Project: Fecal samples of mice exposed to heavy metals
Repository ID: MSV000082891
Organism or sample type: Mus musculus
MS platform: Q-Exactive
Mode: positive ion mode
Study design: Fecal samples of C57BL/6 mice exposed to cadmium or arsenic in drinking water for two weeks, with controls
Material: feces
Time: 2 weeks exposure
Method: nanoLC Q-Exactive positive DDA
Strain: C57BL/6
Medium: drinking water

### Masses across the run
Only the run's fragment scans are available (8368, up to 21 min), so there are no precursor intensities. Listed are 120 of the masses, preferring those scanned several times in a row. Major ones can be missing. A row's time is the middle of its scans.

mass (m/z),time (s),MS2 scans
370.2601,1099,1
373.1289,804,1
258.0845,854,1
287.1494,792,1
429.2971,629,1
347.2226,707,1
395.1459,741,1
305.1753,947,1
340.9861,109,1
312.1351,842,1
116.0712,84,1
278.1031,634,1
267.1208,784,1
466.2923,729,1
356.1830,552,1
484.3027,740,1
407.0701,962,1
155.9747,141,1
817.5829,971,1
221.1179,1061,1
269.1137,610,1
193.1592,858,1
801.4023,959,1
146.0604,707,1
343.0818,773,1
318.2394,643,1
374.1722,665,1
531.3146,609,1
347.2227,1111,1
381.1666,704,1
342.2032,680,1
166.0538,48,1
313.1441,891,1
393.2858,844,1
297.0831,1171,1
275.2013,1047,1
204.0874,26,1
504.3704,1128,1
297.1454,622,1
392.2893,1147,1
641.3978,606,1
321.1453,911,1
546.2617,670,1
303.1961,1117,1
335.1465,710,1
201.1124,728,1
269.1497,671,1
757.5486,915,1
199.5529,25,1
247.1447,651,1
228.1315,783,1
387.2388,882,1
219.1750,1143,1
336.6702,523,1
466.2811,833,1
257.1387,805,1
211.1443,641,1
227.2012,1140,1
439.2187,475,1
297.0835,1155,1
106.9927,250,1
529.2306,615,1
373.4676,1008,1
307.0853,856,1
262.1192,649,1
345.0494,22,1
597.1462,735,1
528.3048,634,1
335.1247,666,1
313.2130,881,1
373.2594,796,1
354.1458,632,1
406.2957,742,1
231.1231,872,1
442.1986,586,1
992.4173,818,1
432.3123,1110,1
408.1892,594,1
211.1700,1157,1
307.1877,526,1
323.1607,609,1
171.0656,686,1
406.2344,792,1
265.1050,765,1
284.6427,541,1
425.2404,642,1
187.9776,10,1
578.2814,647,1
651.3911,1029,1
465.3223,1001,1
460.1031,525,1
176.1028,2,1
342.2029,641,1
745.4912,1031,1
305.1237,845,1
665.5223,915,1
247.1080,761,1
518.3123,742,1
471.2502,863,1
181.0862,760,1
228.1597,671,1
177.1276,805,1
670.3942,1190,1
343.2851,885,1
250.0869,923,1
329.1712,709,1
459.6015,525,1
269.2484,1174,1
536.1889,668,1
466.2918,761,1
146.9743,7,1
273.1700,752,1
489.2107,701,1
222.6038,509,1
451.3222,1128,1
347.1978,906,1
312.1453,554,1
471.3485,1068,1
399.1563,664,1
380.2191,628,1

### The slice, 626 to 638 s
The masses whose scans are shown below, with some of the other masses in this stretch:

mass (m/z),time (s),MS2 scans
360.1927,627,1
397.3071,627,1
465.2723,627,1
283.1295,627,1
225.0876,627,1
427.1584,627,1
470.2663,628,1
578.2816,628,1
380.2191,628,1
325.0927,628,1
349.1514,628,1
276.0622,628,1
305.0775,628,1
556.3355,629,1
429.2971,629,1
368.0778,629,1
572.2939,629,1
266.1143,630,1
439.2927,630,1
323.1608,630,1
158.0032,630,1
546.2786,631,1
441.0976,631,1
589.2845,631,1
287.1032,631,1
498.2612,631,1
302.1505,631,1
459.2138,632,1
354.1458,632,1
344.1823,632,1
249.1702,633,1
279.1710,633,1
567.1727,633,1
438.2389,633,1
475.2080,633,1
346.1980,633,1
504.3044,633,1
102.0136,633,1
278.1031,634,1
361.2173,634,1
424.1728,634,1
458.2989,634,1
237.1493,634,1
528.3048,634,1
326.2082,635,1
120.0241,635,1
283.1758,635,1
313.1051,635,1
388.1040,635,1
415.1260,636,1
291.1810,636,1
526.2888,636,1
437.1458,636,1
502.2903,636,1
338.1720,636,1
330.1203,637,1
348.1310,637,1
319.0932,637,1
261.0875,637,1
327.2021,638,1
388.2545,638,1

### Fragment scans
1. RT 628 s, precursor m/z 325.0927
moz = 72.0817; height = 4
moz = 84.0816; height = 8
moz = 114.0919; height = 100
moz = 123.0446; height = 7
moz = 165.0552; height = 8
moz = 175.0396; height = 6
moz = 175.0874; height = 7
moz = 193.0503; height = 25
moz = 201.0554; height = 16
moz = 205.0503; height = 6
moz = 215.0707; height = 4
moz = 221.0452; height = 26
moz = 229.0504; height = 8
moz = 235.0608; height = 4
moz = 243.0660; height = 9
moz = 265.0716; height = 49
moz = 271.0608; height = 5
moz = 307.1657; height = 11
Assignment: Tentative composition C15H17O8+. (p = 0.54).
Assigned peaks: 123.0446 C7H7O2+; 165.0552 C9H9O3+; 175.0396 C10H7O3+; 193.0503 C10H9O4+; 201.0554 C12H9O3+; 205.0503 C11H9O4+; 215.0707 C13H11O3+; 221.0452 C11H9O5+; 229.0504 C13H9O4+; 235.0608 C12H11O5+ (C3H6O3 lost); 243.0660 C14H11O4+; 265.0716 C13H13O6+ (C2H4O2 lost); 271.0608 C15H11O5+ (3 H2O lost)

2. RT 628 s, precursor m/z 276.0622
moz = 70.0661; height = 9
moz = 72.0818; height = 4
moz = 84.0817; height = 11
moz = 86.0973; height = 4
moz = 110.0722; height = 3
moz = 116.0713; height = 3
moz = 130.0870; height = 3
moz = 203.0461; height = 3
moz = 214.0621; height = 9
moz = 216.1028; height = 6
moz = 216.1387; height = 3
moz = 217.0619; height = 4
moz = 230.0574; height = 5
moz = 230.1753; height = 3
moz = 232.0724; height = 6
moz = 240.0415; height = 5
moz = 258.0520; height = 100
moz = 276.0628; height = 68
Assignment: Likely formula C12H9N3O5 ([M+H]+, ion C12H10N3O5+). (p = 0.92).
Assigned peaks: 214.0621 C11H8N3O2+ (CH2O3 lost); 230.0574 C11H8N3O3+ (CH2O2 lost); 232.0724 C11H10N3O3+ (CO2 lost); 258.0520 C12H8N3O4+ (H2O lost); 276.0628 C12H10N3O5+ precursor

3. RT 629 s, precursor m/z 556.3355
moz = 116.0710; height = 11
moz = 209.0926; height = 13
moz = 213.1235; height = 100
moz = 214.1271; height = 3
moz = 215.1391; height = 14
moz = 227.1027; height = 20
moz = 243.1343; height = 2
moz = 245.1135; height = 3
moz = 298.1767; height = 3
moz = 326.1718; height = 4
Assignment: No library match. No formula scored well. By mass alone: 116.0710 C5H10NO2+.

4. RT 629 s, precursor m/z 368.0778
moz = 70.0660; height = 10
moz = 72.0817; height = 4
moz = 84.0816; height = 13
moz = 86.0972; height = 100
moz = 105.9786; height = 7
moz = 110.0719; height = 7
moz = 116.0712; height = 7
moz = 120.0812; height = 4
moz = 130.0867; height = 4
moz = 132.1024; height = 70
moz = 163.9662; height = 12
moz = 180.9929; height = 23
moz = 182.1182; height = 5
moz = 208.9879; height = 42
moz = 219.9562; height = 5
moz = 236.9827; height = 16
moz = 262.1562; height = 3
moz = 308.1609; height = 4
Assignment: Tentative composition C12H22N3O4S3+. (p = 0.57).
Assigned peaks: 70.0660 C4H8N+; 72.0817 C4H10N+; 84.0816 C5H10N+; 86.0972 C5H12N+; 105.9786 C2H4NS2+; 110.0719 C5H8N3+; 116.0712 C5H10NO2+; 120.0812 C8H10N+; 130.0867 C6H12NO2+; 132.1024 C6H14NO2+; 182.1182 C10H16NO2+; 208.9879 C5H9N2OS3+; 219.9562 C6H6NO2S3+; 236.9827 C6H9N2O2S3+

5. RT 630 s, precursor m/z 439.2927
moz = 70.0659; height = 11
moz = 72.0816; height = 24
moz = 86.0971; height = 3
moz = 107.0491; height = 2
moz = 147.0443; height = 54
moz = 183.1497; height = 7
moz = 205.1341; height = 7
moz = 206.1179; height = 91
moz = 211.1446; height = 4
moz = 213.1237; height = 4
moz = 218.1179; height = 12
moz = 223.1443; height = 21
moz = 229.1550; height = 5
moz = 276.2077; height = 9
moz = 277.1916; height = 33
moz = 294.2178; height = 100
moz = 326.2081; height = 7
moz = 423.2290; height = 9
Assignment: Likely formula C22H38N4O5 ([M+H]+, ion C22H39N4O5+). (p = 0.86). Likely class: Polypeptides. A better scan would help confirm this.
Assigned peaks: 70.0659 C4H8N+; 72.0816 C4H10N+; 147.0443 C9H7O2+; 183.1497 C10H19N2O+; 205.1341 C12H17N2O+; 206.1179 C12H16NO2+; 211.1446 C11H19N2O2+; 218.1179 C13H16NO2+; 223.1443 C12H19N2O2+; 229.1550 C11H21N2O3+; 276.2077 C16H26N3O+; 277.1916 C16H25N2O2+; 326.2081 C16H28N3O4+

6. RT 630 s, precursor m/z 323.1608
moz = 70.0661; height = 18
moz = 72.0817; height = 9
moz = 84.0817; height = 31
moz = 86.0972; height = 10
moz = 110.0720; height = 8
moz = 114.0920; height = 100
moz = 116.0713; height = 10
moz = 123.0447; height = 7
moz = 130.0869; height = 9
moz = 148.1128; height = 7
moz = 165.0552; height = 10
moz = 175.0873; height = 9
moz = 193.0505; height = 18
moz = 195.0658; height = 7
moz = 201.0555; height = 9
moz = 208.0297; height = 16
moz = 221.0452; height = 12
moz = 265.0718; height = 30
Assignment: Tentative composition C16H23N2O5+. (p = 0.58).
Assigned peaks: 70.0661 C4H8N+; 72.0817 C4H10N+; 84.0817 C5H10N+; 86.0972 C5H12N+; 114.0920 C6H12NO+; 116.0713 C5H10NO2+; 123.0447 C7H7O2+; 130.0869 C6H12NO2+; 148.1128 C10H14N+; 165.0552 C9H9O3+; 175.0873 C10H11N2O+; 193.0505 C10H9O4+; 195.0658 C10H11O4+; 221.0452 C11H9O5+

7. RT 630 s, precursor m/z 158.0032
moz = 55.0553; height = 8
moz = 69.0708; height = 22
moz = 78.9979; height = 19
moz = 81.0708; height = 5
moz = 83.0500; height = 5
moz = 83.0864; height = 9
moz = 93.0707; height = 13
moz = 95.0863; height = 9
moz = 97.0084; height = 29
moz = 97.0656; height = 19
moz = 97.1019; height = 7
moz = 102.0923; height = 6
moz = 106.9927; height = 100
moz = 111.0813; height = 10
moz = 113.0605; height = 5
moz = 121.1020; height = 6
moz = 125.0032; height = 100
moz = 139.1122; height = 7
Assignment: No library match. No formula scored well.

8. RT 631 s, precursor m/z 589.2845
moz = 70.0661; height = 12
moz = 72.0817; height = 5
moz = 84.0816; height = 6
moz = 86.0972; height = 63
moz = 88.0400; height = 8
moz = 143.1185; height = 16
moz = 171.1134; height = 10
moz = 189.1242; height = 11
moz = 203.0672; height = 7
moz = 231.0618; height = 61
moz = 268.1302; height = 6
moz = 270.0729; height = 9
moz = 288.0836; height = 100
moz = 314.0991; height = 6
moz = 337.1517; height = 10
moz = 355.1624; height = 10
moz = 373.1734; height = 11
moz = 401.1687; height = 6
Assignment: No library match. No formula scored well. By mass alone: 88.0400 C3H6NO2+, 86.0972 C5H12N+, 84.0816 C5H10N+, 72.0817 C4H10N+, 70.0661 C4H8N+. Commonly read as 86.0972 (leucine or isoleucine immonium), though other structures fit.

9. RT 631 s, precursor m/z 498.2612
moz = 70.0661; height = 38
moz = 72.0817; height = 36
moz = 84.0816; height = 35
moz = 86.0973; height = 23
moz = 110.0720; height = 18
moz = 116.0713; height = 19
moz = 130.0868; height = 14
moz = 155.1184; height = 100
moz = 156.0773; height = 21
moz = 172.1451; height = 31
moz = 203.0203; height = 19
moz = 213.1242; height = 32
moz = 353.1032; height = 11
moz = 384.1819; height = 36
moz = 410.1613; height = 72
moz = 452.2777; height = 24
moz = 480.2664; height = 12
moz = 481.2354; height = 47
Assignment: Tentative composition C27H36N3O6+. (p = 0.66).
Assigned peaks: 70.0661 C4H8N+; 72.0817 C4H10N+; 84.0816 C5H10N+; 86.0973 C5H12N+; 110.0720 C5H8N3+; 116.0713 C5H10NO2+; 130.0868 C6H12NO2+; 155.1184 C8H15N2O+; 156.0773 C6H10N3O2+; 172.1451 C8H18N3O+; 213.1242 C10H17N2O3+; 353.1032 C20H17O6+; 384.1819 C22H26NO5+; 410.1613 C23H24NO6+ (C4H12N2 lost); 481.2354 C27H33N2O6+ (NH3 lost)

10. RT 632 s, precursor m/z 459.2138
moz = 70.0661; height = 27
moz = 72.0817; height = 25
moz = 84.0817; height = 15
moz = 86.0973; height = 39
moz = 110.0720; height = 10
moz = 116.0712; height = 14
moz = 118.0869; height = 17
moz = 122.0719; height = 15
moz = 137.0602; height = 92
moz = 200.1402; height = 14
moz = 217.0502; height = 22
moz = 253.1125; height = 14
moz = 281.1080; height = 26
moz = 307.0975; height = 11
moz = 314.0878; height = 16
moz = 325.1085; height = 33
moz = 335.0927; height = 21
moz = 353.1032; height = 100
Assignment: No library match. No formula scored well. By mass alone: 122.0719 C6H8N3+, 118.0869 C5H12NO2+, 116.0712 C5H10NO2+, 110.0720 C5H8N3+, 86.0973 C5H12N+, 84.0817 C5H10N+, 72.0817 C4H10N+, 70.0661 C4H8N+. Commonly read as 86.0973 (leucine or isoleucine immonium), 84.0817 (lysine or pipecolate immonium), 70.0661 (proline immonium), though other structures fit.

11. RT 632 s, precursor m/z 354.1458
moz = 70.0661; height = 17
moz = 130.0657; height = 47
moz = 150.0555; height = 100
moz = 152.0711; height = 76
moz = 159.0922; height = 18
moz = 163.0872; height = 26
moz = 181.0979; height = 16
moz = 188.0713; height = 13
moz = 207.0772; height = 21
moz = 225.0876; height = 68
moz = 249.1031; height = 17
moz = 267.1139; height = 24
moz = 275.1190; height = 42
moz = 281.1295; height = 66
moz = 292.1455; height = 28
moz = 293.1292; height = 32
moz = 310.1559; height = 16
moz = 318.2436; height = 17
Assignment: Likely formula C19H19N3O4 ([M+H]+, ion C19H20N3O4+). (p = 0.86).
Ranked candidates for C19H19N3O4 [M+H]+: Cc1ncc(CO)c(C2NC(C(=O)O)Cc3c2[nH]c2ccccc32)c1O 0.46; Cc1ncc(CO)c(C=NC(Cc2c[nH]c3ccccc23)C(=O)O)c1O 0.09; O=C(O)C1=CC(=CC=NC(Cc2c[nH]c3ccccc23)C(=O)O)CCN1 0.03; not listed 0.42
Assigned peaks: 70.0661 C4H8N+; 130.0657 C9H8N+; 150.0555 C8H8NO2+; 152.0711 C8H10NO2+; 159.0922 C10H11N2+; 163.0872 C9H11N2O+; 181.0979 C9H13N2O2+; 188.0713 C11H10NO2+; 207.0772 C10H11N2O3+; 225.0876 C10H13N2O4+; 249.1031 C16H13N2O+; 267.1139 C16H15N2O2+ (C3H5NO2 lost); 275.1190 C18H15N2O+ (CH5NO3 lost); 281.1295 C17H17N2O2+ (C2H3NO2 lost); 292.1455 C18H18N3O+ (CH2O3 lost); 293.1292 C18H17N2O2+ (CH3NO2 lost); 310.1559 C18H20N3O2+ (CO2 lost)

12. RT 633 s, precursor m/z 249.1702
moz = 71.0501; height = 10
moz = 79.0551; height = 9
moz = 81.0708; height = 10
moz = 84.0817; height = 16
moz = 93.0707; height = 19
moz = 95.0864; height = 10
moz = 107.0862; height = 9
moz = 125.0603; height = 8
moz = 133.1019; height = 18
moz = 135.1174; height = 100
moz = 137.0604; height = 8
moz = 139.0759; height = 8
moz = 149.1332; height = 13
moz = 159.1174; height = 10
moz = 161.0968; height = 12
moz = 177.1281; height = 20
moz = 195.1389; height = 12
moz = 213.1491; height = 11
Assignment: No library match. No formula scored well. Neutral losses: 2 H2O to 213.1491, 3 H2O to 195.1389. By mass alone: 84.0817 C5H10N+, 71.0501 C4H7O+. Commonly read as 84.0817 (lysine or pipecolate immonium), though other structures fit.

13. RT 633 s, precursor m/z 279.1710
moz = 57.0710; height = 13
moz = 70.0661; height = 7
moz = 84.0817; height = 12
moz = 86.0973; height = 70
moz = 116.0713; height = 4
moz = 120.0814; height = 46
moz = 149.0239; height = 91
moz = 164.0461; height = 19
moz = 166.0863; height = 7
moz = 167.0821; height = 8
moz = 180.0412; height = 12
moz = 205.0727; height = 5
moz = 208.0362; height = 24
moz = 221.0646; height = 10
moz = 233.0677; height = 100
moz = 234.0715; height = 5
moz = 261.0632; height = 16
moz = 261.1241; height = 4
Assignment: Ion formula C15H23N2O3+; adduct and structure open. (p = 0.98). Likely class: Carboxylic acids and derivatives.
Ranked candidates for C15H22N2O3 [M+H]+: H-Leu-Phe-OH, CC(C)CC(N)C(=O)NC(Cc1ccccc1)C(=O)O 0.10; H-Ile-Phe, CCC(C)C(N)C(=O)NC(Cc1ccccc1)C(=O)O 0.03; not listed 0.87
Assigned peaks: 57.0710 C4H9+; 70.0661 C4H8N+; 84.0817 C5H10N+; 86.0973 C5H12N+; 116.0713 C5H10NO2+; 120.0814 C8H10N+; 149.0239 C8H5O3+; 166.0863 C9H12NO2+; 167.0821 C8H11N2O2+

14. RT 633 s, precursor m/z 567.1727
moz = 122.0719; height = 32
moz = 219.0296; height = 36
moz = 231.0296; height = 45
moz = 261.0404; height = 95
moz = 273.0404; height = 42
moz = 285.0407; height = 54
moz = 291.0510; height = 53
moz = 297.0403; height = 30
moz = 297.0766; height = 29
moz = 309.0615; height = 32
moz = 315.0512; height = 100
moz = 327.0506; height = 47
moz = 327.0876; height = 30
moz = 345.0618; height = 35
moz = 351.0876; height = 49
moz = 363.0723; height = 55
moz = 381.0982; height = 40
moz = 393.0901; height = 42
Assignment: Likely formula C26H30O14 ([M+H]+, ion C26H31O14+). (p = 0.98). Likely class: Flavonoids.
Ranked candidates for C26H30O14 [M+H]+: O=C1CC(c2ccc(O)cc2)Oc2c1c(O)c(C1OC(CO)C(O)C(O)C1O)c(O)c2C1OCC(O)C(O)C1O 0.20; O=C1CC(c2ccc(O)cc2)Oc2c1c(O)c(C1OCC(O)C(O)C1O)c(O)c2C1OC(CO)C(O)C(O)C1O 0.11; not listed 0.69
Assigned peaks: 219.0296 C11H7O5+; 231.0296 C12H7O5+; 261.0404 C13H9O6+; 273.0404 C14H9O6+; 285.0407 C15H9O6+; 291.0510 C14H11O7+; 297.0403 C16H9O6+; 297.0766 C17H13O5+; 309.0615 C14H13O8+; 315.0512 C16H11O7+; 327.0506 C17H11O7+; 327.0876 C18H15O6+; 345.0618 C17H13O8+; 363.0723 C17H15O9+

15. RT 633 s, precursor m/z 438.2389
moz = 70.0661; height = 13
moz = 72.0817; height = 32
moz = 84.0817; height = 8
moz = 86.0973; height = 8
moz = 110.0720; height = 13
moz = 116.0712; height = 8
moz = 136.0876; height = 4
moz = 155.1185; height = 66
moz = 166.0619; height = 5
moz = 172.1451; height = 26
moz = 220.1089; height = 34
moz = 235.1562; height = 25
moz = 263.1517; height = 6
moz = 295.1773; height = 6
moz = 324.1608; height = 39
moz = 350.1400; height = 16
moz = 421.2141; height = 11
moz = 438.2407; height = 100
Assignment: [M+H]+ of C25H31N3O4; probably Lunarine, O=C1CCC23C=CC(=O)NCCCCNCCCNC(=O)C=Cc4ccc(c2c4)OC3C1 or a near isomer. (p = 0.75).
Ranked candidates for C25H31N3O4 [M+H]+: Lunarine, O=C1CCC23C=CC(=O)NCCCCNCCCNC(=O)C=Cc4ccc(c2c4)OC3C1 0.17; O=C1CCC23C=CC(=O)NCCCNCCCCNC(=O)C=Cc4ccc(c2c4)OC3C1 0.03; not listed 0.80
Assigned peaks: 70.0661 C4H8N+; 72.0817 C4H10N+; 84.0817 C5H10N+; 86.0973 C5H12N+; 110.0720 C5H8N3+; 116.0712 C5H10NO2+; 136.0876 C7H10N3+; 155.1185 C8H15N2O+; 166.0619 C7H8N3O2+; 172.1451 C8H18N3O+; 220.1089 C11H14N3O2+; 324.1608 C20H22NO3+; 350.1400 C21H20NO4+ (C4H12N2 lost); 421.2141 C25H29N2O4+ (NH3 lost); 438.2407 C25H32N3O4+ precursor

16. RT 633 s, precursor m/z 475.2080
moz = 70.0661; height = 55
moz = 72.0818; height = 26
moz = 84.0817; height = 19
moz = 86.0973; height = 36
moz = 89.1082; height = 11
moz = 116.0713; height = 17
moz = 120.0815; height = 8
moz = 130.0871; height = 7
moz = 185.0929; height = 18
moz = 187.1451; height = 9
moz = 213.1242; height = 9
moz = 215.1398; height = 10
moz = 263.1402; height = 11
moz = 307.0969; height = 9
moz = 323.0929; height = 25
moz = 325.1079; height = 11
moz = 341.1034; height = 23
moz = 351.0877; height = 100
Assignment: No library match. No formula scored well. By mass alone: 130.0871 C6H12NO2+, 120.0815 C8H10N+, 116.0713 C5H10NO2+, 89.1082 C4H13N2+, 86.0973 C5H12N+, 84.0817 C5H10N+, 72.0818 C4H10N+, 70.0661 C4H8N+. Commonly read as 86.0973 (leucine or isoleucine immonium), 84.0817 (lysine or pipecolate immonium), 70.0661 (proline immonium), though other structures fit.

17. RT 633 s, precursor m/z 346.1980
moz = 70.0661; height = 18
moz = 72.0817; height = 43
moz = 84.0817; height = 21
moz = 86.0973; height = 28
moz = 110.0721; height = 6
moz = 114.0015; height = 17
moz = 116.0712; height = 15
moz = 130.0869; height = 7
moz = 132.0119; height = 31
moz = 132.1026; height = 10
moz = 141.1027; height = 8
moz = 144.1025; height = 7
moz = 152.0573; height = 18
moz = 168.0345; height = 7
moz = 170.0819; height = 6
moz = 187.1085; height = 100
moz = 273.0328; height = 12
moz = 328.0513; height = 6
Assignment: Tentative composition C15H28N3O6+. (p = 0.70).
Ranked candidates for C15H27N3O6 [M+H]+: Val-Asp-Ile, CCC(C)C(NC(=O)C(CC(=O)O)NC(=O)C(N)C(C)C)C(=O)O 0.10; Asp-Val-Ile, CCC(C)C(NC(=O)C(NC(=O)C(N)CC(=O)O)C(C)C)C(=O)O 0.09; Val-Asp-Leu, CC(C)CC(NC(=O)C(CC(=O)O)NC(=O)C(N)C(C)C)C(=O)O 0.05; Asp-Val-Leu, CC(C)CC(NC(=O)C(NC(=O)C(N)CC(=O)O)C(C)C)C(=O)O 0.05; not listed 0.71
Assigned peaks: 70.0661 C4H8N+; 72.0817 C4H10N+; 84.0817 C5H10N+; 86.0973 C5H12N+; 110.0721 C5H8N3+; 116.0712 C5H10NO2+; 130.0869 C6H12NO2+; 132.1026 C6H14NO2+; 141.1027 C7H13N2O+; 144.1025 C7H14NO2+; 170.0819 C8H12NO3+; 187.1085 C8H15N2O3+

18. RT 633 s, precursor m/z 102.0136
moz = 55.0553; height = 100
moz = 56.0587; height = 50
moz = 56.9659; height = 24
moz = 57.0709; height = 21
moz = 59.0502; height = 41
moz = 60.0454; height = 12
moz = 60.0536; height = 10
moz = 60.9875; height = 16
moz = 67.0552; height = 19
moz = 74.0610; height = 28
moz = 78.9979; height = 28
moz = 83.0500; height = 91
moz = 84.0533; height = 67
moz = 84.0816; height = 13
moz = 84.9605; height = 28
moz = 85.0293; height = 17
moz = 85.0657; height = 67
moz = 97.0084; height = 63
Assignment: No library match. No formula scored well.

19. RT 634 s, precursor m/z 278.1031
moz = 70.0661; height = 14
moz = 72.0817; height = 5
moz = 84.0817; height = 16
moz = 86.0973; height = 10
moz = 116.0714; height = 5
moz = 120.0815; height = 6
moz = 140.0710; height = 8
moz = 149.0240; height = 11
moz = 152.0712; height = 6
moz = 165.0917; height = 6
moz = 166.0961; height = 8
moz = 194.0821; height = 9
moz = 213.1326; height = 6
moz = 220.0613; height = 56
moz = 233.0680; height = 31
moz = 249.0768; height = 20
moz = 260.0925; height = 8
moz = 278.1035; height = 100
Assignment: Ion formula C14H16NO5+; adduct and structure open. (p = 0.97).
Assigned peaks: 70.0661 C4H8N+; 72.0817 C4H10N+; 84.0817 C5H10N+; 116.0714 C5H10NO2+; 120.0815 C8H10N+; 140.0710 C7H10NO2+; 149.0240 C8H5O3+; 152.0712 C8H10NO2+; 165.0917 C10H13O2+; 194.0821 C10H12NO3+ (C4H4O2 lost); 220.0613 C11H10NO4+ (C3H6O lost); 249.0768 C13H13O5+ (CH3N lost); 260.0925 C14H14NO4+ (H2O lost); 278.1035 C14H16NO5+ precursor

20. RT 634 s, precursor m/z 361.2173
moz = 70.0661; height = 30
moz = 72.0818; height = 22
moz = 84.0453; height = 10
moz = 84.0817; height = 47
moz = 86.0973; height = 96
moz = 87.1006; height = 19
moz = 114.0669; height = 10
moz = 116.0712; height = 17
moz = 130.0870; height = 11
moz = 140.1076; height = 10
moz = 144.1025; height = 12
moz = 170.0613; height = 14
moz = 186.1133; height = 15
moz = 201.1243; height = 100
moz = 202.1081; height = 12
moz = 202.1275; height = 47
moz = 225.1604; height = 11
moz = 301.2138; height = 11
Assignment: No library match. Tentative formulas, best first: C17H33N2O4S+, score 0.10. By mass alone: 130.0870 C6H12NO2+, 116.0712 C5H10NO2+, 114.0669 C4H8N3O+, 86.0973 C5H12N+, 84.0817 C5H10N+, 84.0453 C4H6NO+, 72.0818 C4H10N+, 70.0661 C4H8N+. Commonly read as 86.0973 (leucine or isoleucine immonium), 84.0817 (lysine or pipecolate immonium), 70.0661 (proline immonium), though other structures fit.

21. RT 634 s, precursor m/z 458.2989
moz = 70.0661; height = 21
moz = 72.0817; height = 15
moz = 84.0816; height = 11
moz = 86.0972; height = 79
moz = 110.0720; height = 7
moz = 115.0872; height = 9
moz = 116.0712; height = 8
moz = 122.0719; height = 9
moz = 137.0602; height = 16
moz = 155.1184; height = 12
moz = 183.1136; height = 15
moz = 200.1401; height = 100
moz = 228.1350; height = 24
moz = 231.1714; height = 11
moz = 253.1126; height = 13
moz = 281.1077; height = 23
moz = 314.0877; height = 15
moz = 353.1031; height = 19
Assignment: Likely formula C21H39N5O6 ([M+H]+, ion C21H40N5O6+). (p = 0.90).
Assigned peaks: 70.0661 C4H8N+; 72.0817 C4H10N+; 84.0816 C5H10N+; 86.0972 C5H12N+; 110.0720 C5H8N3+; 115.0872 C5H11N2O+; 116.0712 C5H10NO2+; 122.0719 C6H8N3+; 137.0602 C8H9O2+; 155.1184 C8H15N2O+; 183.1136 C9H15N2O2+; 200.1401 C9H18N3O2+; 228.1350 C10H18N3O3+; 231.1714 C11H23N2O3+

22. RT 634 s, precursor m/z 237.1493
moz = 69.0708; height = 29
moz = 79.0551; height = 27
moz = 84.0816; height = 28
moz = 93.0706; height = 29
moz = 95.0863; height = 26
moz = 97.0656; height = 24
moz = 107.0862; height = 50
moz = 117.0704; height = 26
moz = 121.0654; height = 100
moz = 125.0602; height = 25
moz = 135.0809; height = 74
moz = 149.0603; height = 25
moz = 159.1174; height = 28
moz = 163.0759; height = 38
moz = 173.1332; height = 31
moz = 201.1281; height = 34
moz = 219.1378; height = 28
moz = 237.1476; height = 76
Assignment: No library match. No formula scored well. Neutral losses: 2 H2O to 201.1281, CH2O2 + H2O to 173.1332. By mass alone: 173.1332 C13H17+, 159.1174 C12H15+, 125.0602 C7H9O2+, 121.0654 C8H9O+, 117.0704 C9H9+, 107.0862 C8H11+, 97.0656 C6H9O+, 95.0863 C7H11+, 93.0706 C7H9+, 84.0816 C5H10N+, 79.0551 C6H7+, 69.0708 C5H9+. Commonly read as 84.0816 (lysine or pipecolate immonium), though other structures fit.

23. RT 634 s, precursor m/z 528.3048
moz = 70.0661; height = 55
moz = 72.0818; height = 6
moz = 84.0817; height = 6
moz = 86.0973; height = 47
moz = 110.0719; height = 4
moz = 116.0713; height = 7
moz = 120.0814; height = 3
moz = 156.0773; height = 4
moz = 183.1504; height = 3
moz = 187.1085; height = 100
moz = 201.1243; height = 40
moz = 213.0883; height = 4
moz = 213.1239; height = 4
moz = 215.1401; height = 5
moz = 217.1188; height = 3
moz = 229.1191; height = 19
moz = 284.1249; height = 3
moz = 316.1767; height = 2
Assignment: Ion formula C24H42N5O8+; adduct and structure open. (p = 0.94). Likely class: Polypeptides.
Assigned peaks: 70.0661 C4H8N+; 72.0818 C4H10N+; 84.0817 C5H10N+; 86.0973 C5H12N+; 110.0719 C5H8N3+; 116.0713 C5H10NO2+; 187.1085 C8H15N2O3+; 201.1243 C9H17N2O3+; 213.1239 C10H17N2O3+; 215.1401 C10H19N2O3+; 229.1191 C10H17N2O4+

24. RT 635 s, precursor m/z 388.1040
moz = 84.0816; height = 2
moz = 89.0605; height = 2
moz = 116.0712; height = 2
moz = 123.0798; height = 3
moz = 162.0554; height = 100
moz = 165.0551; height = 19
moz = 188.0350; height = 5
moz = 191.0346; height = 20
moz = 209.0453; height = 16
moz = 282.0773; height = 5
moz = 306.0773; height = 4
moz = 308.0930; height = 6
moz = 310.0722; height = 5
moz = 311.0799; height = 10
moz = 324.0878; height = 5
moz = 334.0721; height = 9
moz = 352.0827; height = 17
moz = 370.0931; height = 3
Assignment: Likely formula C19H17NO8 ([M+H]+, ion C19H18NO8+). (p = 0.93).
Assigned peaks: 162.0554 C9H8NO2+; 165.0551 C9H9O3+; 188.0350 C10H6NO3+; 191.0346 C10H7O4+; 209.0453 C10H9O5+; 282.0773 C16H12NO4+; 308.0930 C18H14NO4+ (CH4O4 lost); 310.0722 C17H12NO5+ (C2H6O3 lost); 311.0799 C17H13NO5+•; 324.0878 C18H14NO5+ (CH2O2 + H2O lost); 334.0721 C19H12NO5+ (3 H2O lost); 352.0827 C19H14NO6+ (2 H2O lost)

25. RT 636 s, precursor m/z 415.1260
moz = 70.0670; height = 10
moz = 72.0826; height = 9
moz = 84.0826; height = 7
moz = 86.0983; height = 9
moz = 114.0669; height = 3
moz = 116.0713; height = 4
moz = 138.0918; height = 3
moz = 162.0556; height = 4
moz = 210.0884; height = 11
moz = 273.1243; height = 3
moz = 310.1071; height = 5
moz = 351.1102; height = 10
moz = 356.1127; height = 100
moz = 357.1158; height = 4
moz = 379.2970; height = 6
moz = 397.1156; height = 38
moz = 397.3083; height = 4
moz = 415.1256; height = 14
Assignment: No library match. Tentative formulas, best first: C20H20FN4O3S+, score 0.56; C19H19N4O7+, score 0.44. The first would be C20H19FN4O3S as [M+H]+. If C20H20FN4O3S+: fragment formulas: 397.1156 C20H18FN4O2S+, 351.1102 C19H16FN4S+, 310.1071 C19H17FNS+, 210.0884 C9H12N3O3+, 116.0713 C5H10NO2+. Neutral losses: H2O to 397.1156.

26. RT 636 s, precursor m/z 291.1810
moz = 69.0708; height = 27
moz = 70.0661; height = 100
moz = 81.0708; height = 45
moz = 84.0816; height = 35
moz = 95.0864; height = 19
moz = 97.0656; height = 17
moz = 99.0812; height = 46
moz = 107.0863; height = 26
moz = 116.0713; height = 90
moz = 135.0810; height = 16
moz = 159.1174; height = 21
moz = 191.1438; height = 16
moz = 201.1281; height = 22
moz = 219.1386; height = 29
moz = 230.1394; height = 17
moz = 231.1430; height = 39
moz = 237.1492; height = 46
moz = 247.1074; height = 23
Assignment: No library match. No formula scored well. Neutral losses: 3 H2O to 237.1492. By mass alone: 116.0713 C5H10NO2+, 99.0812 C6H11O+, 97.0656 C6H9O+, 95.0864 C7H11+, 84.0816 C5H10N+, 81.0708 C6H9+, 70.0661 C4H8N+, 69.0708 C5H9+. Commonly read as 84.0816 (lysine or pipecolate immonium), 70.0661 (proline immonium), though other structures fit.

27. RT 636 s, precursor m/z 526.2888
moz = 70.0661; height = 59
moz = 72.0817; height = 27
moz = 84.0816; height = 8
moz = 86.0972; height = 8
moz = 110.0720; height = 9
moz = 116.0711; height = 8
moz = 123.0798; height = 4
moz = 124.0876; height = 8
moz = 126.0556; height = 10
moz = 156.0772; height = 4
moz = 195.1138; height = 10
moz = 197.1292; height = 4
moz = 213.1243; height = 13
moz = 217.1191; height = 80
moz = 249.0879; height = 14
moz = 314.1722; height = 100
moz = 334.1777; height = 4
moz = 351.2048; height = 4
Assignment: Tentative composition C24H40N5O8+. (p = 0.66).
Assigned peaks: 70.0661 C4H8N+; 72.0817 C4H10N+; 84.0816 C5H10N+; 86.0972 C5H12N+; 110.0720 C5H8N3+; 116.0711 C5H10NO2+; 124.0876 C6H10N3+; 126.0556 C6H8NO2+; 156.0772 C6H10N3O2+; 195.1138 C10H15N2O2+; 197.1292 C10H17N2O2+; 213.1243 C10H17N2O3+; 217.1191 C9H17N2O4+; 249.0879 C12H13N2O4+; 314.1722 C14H24N3O5+; 334.1777 C17H24N3O4+

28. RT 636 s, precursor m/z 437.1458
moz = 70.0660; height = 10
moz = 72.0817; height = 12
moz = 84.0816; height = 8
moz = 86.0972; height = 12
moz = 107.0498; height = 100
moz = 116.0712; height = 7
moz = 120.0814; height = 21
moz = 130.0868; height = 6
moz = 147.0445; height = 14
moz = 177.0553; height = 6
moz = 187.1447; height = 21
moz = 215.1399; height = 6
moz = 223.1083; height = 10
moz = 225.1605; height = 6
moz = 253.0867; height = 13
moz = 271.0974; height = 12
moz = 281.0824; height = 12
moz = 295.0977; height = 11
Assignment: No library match. No formula scored well. By mass alone: 120.0814 C8H10N+, 116.0712 C5H10NO2+, 107.0498 C7H7O+, 86.0972 C5H12N+, 84.0816 C5H10N+, 72.0817 C4H10N+, 70.0660 C4H8N+. Commonly read as 120.0814 (phenylalanine immonium), though other structures fit.

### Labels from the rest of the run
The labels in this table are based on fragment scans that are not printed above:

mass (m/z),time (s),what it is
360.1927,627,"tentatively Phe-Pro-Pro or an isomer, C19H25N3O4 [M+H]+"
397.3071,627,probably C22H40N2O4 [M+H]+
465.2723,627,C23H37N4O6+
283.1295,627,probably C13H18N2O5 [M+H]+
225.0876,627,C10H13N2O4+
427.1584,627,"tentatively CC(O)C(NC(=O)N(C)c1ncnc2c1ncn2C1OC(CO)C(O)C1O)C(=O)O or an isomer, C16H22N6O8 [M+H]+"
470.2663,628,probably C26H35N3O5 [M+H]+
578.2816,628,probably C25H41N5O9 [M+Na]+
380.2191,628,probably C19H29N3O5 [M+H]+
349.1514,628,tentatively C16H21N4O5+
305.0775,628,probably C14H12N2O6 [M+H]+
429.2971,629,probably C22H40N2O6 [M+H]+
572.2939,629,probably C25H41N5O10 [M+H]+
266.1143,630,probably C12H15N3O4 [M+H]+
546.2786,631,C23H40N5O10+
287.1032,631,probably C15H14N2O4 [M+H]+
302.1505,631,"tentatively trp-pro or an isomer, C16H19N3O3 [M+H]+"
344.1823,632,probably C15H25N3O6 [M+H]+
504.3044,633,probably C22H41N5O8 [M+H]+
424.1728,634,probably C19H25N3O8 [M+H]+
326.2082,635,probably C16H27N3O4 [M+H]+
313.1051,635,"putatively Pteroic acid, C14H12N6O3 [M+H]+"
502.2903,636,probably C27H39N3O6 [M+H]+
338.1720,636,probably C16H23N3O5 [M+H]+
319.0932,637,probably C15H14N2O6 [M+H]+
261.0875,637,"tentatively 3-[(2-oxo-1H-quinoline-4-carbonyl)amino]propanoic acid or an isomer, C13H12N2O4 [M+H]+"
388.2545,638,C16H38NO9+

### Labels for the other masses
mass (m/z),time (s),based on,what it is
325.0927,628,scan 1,tentatively C15H17O8+
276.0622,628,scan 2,probably C12H9N3O5 [M+H]+
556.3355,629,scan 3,unassigned
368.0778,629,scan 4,tentatively C12H22N3O4S3+
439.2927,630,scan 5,probably C22H38N4O5 [M+H]+
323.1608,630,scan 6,tentatively C16H23N2O5+
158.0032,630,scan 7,unassigned
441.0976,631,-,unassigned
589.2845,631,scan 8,unassigned
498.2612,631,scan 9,tentatively C27H36N3O6+
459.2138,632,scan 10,unassigned
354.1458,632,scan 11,probably C19H19N3O4 [M+H]+
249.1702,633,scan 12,unassigned
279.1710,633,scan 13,C15H23N2O3+
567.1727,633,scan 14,probably C26H30O14 [M+H]+
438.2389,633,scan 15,"likely Lunarine or an isomer, C25H31N3O4 [M+H]+"
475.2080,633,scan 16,unassigned
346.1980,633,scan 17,tentatively C15H28N3O6+
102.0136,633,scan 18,unassigned
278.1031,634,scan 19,C14H16NO5+
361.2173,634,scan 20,unassigned
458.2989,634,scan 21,probably C21H39N5O6 [M+H]+
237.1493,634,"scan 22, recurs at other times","unassigned (perhaps background, or a peak's tail)"
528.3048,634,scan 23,C24H42N5O8+
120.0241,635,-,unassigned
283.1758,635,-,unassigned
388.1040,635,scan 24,probably C19H17NO8 [M+H]+
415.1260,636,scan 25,unassigned
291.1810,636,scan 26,unassigned
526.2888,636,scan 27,tentatively C24H40N5O8+
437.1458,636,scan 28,unassigned
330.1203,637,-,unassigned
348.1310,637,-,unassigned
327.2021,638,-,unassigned